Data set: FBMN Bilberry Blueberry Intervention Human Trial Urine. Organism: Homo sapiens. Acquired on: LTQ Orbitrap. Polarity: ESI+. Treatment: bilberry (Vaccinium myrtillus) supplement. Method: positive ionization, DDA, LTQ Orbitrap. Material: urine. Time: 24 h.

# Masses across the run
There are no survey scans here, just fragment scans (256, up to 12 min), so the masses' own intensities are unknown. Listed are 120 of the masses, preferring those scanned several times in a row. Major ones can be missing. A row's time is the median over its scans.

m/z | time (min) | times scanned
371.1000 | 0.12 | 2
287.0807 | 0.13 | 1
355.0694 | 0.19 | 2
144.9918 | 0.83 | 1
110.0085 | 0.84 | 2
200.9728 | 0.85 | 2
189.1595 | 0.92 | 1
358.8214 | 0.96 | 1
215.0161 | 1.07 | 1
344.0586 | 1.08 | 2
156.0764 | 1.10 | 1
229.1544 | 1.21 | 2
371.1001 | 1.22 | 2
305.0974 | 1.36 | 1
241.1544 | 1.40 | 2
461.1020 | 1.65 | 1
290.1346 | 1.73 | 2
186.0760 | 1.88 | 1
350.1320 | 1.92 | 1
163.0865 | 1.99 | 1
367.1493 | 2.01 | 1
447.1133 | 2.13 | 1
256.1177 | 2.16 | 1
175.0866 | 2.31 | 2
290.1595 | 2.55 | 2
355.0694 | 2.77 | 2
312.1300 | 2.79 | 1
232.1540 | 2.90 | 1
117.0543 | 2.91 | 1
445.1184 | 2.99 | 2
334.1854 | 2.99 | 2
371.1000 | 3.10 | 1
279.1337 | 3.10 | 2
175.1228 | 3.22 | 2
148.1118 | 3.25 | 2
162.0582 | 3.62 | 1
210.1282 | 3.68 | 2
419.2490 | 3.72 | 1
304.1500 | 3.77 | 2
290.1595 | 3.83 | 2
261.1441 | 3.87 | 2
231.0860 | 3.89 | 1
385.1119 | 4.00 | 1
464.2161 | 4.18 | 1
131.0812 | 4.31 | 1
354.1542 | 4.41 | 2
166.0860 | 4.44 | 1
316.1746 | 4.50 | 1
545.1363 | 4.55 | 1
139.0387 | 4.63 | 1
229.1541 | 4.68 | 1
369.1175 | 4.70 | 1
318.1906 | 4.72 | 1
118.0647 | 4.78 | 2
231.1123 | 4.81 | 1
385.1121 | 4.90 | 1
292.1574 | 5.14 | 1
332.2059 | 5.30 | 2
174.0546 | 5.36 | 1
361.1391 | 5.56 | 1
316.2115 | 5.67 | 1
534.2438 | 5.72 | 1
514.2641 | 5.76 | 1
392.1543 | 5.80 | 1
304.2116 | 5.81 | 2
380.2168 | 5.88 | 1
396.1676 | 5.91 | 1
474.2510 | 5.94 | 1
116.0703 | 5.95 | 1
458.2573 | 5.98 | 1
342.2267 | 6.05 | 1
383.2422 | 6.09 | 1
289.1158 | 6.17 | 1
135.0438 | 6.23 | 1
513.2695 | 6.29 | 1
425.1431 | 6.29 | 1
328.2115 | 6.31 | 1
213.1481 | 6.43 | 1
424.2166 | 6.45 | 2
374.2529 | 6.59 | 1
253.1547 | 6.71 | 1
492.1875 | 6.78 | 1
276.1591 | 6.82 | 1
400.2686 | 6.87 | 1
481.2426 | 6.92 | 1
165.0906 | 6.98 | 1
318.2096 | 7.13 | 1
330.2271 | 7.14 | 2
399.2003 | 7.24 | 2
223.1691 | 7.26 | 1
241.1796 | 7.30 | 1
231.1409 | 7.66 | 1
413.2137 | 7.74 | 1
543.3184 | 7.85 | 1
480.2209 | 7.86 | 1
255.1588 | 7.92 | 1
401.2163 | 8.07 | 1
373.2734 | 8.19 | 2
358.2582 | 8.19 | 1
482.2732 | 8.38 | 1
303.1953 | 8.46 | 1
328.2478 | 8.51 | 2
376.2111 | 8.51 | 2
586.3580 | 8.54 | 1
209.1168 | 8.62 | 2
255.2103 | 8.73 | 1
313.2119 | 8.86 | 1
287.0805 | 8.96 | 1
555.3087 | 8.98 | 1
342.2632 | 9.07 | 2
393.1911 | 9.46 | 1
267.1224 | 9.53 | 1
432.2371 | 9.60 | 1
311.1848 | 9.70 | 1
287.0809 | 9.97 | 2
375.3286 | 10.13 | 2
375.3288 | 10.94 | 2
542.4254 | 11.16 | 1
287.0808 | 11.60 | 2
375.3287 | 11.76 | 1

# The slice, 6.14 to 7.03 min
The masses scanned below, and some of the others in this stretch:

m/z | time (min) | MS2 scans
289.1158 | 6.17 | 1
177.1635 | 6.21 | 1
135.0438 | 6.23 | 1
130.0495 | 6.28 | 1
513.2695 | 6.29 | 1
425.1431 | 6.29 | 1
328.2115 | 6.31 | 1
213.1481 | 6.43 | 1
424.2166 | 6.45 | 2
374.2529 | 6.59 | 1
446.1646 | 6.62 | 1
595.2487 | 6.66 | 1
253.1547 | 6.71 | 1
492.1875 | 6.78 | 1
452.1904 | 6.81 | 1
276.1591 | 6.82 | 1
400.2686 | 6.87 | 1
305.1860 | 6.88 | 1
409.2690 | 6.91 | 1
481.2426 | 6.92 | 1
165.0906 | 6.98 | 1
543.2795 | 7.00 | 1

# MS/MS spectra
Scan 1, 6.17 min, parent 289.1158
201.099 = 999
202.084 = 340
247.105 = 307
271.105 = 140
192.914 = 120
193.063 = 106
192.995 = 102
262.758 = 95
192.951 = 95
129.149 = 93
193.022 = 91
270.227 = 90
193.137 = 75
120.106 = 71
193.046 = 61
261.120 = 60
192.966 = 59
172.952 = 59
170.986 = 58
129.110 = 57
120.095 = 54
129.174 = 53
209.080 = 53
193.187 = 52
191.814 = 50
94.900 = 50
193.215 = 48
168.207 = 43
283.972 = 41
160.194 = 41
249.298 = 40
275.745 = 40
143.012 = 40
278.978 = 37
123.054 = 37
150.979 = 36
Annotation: Ion formula probably C13H18N2NaO4+.
Peak assignments: 193.022: C6H6N2NaO4+; 193.046: C8H10NaO4+; 201.099: C10H14N2NaO+; 202.084: C10H13NNaO2+; 209.080: C11H13O4+; 247.105: C11H16N2NaO3+; 261.120: C12H18N2NaO3+; 271.105: C13H16N2NaO3+

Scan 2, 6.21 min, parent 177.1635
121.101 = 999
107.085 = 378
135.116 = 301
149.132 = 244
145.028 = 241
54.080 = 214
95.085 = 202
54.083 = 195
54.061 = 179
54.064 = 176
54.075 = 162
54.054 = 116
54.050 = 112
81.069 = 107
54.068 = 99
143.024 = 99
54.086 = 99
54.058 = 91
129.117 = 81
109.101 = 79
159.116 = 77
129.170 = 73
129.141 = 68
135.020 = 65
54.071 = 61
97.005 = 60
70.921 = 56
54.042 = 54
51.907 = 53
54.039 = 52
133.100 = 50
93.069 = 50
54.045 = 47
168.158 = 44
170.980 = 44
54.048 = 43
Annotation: Ion formula C13H21+; adduct and structure open.
Peak assignments: 81.069: C6H9+; 93.069: C7H9+; 95.085: C7H11+; 107.085: C8H11+; 109.101: C8H13+; 121.101: C9H13+; 133.100: C10H13+; 135.116: C10H15+; 149.132: C11H17+

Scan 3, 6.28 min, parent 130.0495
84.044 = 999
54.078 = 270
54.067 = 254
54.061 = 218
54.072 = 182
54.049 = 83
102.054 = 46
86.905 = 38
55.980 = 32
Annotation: Ion C5H8NO3+, likely [M+H]+ of C5H7NO3; structure open.

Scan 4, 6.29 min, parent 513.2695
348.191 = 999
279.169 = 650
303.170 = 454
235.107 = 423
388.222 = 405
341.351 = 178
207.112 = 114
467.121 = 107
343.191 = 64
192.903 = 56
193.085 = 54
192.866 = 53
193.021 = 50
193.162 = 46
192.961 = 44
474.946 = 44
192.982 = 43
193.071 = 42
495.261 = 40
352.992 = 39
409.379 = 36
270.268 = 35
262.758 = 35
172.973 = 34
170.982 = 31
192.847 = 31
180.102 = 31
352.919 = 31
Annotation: Ion formula probably C27H37N4O6+. A better scan would help confirm this.
Peak assignments: 207.112: C11H15N2O2+; 235.107: C12H15N2O3+; 279.169: C15H23N2O3+; 303.170: C17H23N2O3+; 348.191: C18H26N3O4+; 388.222: C21H30N3O4+; 495.261: C27H35N4O5+

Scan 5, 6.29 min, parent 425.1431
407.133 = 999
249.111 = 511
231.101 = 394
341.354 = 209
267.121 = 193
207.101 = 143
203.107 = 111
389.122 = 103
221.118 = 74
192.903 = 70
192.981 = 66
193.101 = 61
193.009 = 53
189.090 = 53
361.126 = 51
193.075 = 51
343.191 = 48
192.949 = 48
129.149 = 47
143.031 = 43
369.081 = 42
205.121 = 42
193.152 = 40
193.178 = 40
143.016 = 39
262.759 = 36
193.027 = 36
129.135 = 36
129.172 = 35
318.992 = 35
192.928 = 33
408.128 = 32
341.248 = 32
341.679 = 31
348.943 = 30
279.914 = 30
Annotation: Ion formula C20H25O10+; adduct and structure open.
Peak assignments: 189.090: C12H13O2+; 193.101: C15H13+; 203.107: C13H15O2+; 207.101: C12H15O3+; 231.101: C14H15O3+; 249.111: C14H17O4+; 267.121: C14H19O5+; 361.126: C19H21O7+; 369.081: C16H17O10+; 389.122: C20H21O8+; 407.133: C20H23O9+

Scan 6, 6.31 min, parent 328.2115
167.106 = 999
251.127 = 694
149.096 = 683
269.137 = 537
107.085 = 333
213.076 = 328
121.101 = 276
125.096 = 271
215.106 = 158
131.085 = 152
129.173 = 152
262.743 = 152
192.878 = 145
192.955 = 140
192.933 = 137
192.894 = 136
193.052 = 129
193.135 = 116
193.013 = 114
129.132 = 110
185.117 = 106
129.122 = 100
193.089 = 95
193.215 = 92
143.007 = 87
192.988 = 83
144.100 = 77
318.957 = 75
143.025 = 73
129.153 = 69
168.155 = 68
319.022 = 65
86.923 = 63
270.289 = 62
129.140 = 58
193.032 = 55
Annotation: Ion formula C17H30NO5+; adduct and structure open.
Peak assignments: 107.085: C8H11+; 121.101: C9H13+; 125.096: C8H13O+; 131.085: C10H11+; 149.096: C10H13O+; 167.106: C10H15O2+; 185.117: C10H17O3+; 213.076: C10H13O5+; 215.106: C14H15O2+; 251.127: C14H19O4+; 269.137: C14H21O5+

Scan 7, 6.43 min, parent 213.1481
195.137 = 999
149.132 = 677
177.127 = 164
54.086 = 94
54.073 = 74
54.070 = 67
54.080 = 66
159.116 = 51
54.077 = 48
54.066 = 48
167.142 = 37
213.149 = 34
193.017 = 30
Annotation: Ion C12H21O3+, likely [M+H]+ of C12H20O3; structure open. A better scan would help confirm this.
Peak assignments: 149.132: C11H17+; 159.116: C12H15+; 177.127: C12H17O+; 195.137: C12H19O2+; 213.149: C12H21O3+ (precursor)

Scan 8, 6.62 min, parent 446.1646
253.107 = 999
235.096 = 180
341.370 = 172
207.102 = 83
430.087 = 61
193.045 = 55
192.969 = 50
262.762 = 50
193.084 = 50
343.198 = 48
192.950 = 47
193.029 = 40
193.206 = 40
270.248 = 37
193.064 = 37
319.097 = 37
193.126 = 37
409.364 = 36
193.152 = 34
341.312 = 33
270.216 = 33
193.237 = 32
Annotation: Ion C19H28NO11+, likely [M+NH4]+ of C19H24O11; structure open. Class: Organooxygen compounds.
Peak assignments: 193.084: C11H13O3+; 207.102: C12H15O3+; 235.096: C13H15O4+; 253.107: C13H17O5+

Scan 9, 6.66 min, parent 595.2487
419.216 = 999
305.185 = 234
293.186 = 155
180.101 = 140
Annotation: Candidate ion formulas, none certain: C28H39N2O12+ 0.67. Assuming C28H39N2O12+: peaks explained: 419.216 C22H31N2O6+, 305.185 C17H25N2O3+, 293.186 C16H25N2O3+, 180.101 C10H14NO2+. Precursor loses C6H8O6 to 419.216.

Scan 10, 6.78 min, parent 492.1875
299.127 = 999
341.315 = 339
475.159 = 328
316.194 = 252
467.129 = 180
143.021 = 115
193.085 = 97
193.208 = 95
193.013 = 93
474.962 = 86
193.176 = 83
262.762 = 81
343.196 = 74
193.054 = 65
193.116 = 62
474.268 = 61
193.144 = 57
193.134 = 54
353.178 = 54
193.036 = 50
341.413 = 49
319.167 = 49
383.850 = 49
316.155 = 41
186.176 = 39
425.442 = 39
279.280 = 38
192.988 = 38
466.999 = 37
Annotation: Ion formula probably C25H26N5O6+.
Peak assignments: 143.021: C5H5NO4+•; 193.013: C9H5O5+; 193.036: C7H5N4O3+; 193.085: C11H13O3+; 316.155: C19H18N5+; 316.194: C22H24N2+•; 475.159: C25H23N4O6+

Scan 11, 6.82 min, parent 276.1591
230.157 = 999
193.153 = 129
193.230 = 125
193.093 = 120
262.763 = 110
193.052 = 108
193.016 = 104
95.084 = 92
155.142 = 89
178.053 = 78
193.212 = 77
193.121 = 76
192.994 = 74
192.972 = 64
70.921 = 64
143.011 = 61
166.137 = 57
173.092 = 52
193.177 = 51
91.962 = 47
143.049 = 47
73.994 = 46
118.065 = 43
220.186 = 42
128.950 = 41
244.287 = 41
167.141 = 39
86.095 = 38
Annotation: Ion formula probably C16H22NO3+.

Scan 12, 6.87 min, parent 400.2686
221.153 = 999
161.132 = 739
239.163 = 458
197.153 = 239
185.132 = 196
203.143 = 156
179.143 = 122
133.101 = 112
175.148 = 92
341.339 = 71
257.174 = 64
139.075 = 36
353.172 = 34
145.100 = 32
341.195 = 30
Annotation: Ion formula C21H38NO6+; adduct and structure open. Class: Fatty Acyls.
Peak assignments: 133.101: C10H13+; 161.132: C12H17+; 175.148: C13H19+; 179.143: C12H19O+; 185.132: C14H17+; 197.153: C12H21O2+; 203.143: C14H19O+; 221.153: C14H21O2+; 239.163: C14H23O3+; 257.174: C14H25O4+

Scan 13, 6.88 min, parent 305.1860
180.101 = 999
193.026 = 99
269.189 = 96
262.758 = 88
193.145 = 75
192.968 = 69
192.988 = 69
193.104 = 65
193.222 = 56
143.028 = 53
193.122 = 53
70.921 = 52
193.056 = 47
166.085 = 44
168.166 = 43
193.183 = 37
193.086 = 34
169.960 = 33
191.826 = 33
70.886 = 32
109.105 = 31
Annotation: Ion formula probably C17H25N2O3+.
Peak assignments: 166.085: C9H12NO2+; 180.101: C10H14NO2+; 193.122: C12H17O2+

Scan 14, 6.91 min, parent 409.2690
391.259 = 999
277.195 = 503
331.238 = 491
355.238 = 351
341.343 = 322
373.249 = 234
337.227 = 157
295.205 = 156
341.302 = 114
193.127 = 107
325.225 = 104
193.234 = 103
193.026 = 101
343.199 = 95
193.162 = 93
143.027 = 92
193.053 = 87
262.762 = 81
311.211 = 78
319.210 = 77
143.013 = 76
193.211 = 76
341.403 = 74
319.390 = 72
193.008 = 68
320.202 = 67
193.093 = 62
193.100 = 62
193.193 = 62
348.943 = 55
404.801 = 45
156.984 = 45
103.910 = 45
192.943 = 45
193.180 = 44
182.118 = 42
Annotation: Ion formula probably C22H37N2O5+.
Peak assignments: 277.195: C21H25+; 295.205: C21H27O+; 311.211: C20H27N2O+; 331.238: C20H31N2O2+; 337.227: C22H29N2O+; 355.238: C22H31N2O2+; 373.249: C22H33N2O3+; 391.259: C22H35N2O4+

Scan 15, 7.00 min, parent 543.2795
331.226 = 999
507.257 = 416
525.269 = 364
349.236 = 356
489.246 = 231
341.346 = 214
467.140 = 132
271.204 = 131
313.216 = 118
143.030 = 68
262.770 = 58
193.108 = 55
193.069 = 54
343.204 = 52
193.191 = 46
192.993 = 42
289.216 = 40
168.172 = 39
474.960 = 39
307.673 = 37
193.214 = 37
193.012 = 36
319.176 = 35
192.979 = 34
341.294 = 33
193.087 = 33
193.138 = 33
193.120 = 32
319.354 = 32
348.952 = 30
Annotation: Ion formula C27H43O11+; adduct and structure open.
Candidates for C27H42O11 [M+H]+, with the chance of each: 28% Cortolone-3-glucuronide, CC12CC(OC3OC(C(=O)O)C(O)C(O)C3O)CCC1CCC1C2C(=O)CC2(C)C1CCC2(O)C(O)CO; 17% CC12CCC(OC3OC(C(=O)O)C(O)C(O)C3O)CC1CCC1C2C(=O)CC2(C)C1CCC2(O)C(O)CO; 55% other
Peak assignments: 271.204: C19H27O+; 289.216: C19H29O2+; 313.216: C21H29O2+; 331.226: C21H31O3+; 349.236: C21H33O4+; 489.246: C27H37O8+; 507.257: C27H39O9+; 525.269: C27H41O10+

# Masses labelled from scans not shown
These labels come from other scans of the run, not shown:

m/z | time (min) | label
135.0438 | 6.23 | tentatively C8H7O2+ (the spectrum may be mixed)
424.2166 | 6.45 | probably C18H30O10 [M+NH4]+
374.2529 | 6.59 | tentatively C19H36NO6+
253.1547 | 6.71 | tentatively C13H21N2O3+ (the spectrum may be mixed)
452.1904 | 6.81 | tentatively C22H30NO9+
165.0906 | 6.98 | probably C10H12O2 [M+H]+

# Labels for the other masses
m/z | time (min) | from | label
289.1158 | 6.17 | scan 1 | tentatively C13H18N2NaO4+
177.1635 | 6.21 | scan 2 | C13H21+
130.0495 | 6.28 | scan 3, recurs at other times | probably C5H7NO3 [M+H]+ (perhaps background, or a peak's tail)
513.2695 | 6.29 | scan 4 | tentatively C27H37N4O6+
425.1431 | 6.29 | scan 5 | C20H25O10+
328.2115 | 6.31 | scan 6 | C17H30NO5+
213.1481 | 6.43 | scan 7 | probably C12H20O3 [M+H]+
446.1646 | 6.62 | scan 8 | probably C19H24O11 [M+NH4]+
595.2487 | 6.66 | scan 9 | not assigned
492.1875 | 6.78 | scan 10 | tentatively C25H26N5O6+
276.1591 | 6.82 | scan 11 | tentatively C16H22NO3+
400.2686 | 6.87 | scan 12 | C21H38NO6+
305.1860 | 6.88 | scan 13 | tentatively C17H25N2O3+
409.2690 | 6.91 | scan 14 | tentatively C22H37N2O5+
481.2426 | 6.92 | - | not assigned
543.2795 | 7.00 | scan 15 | C27H43O11+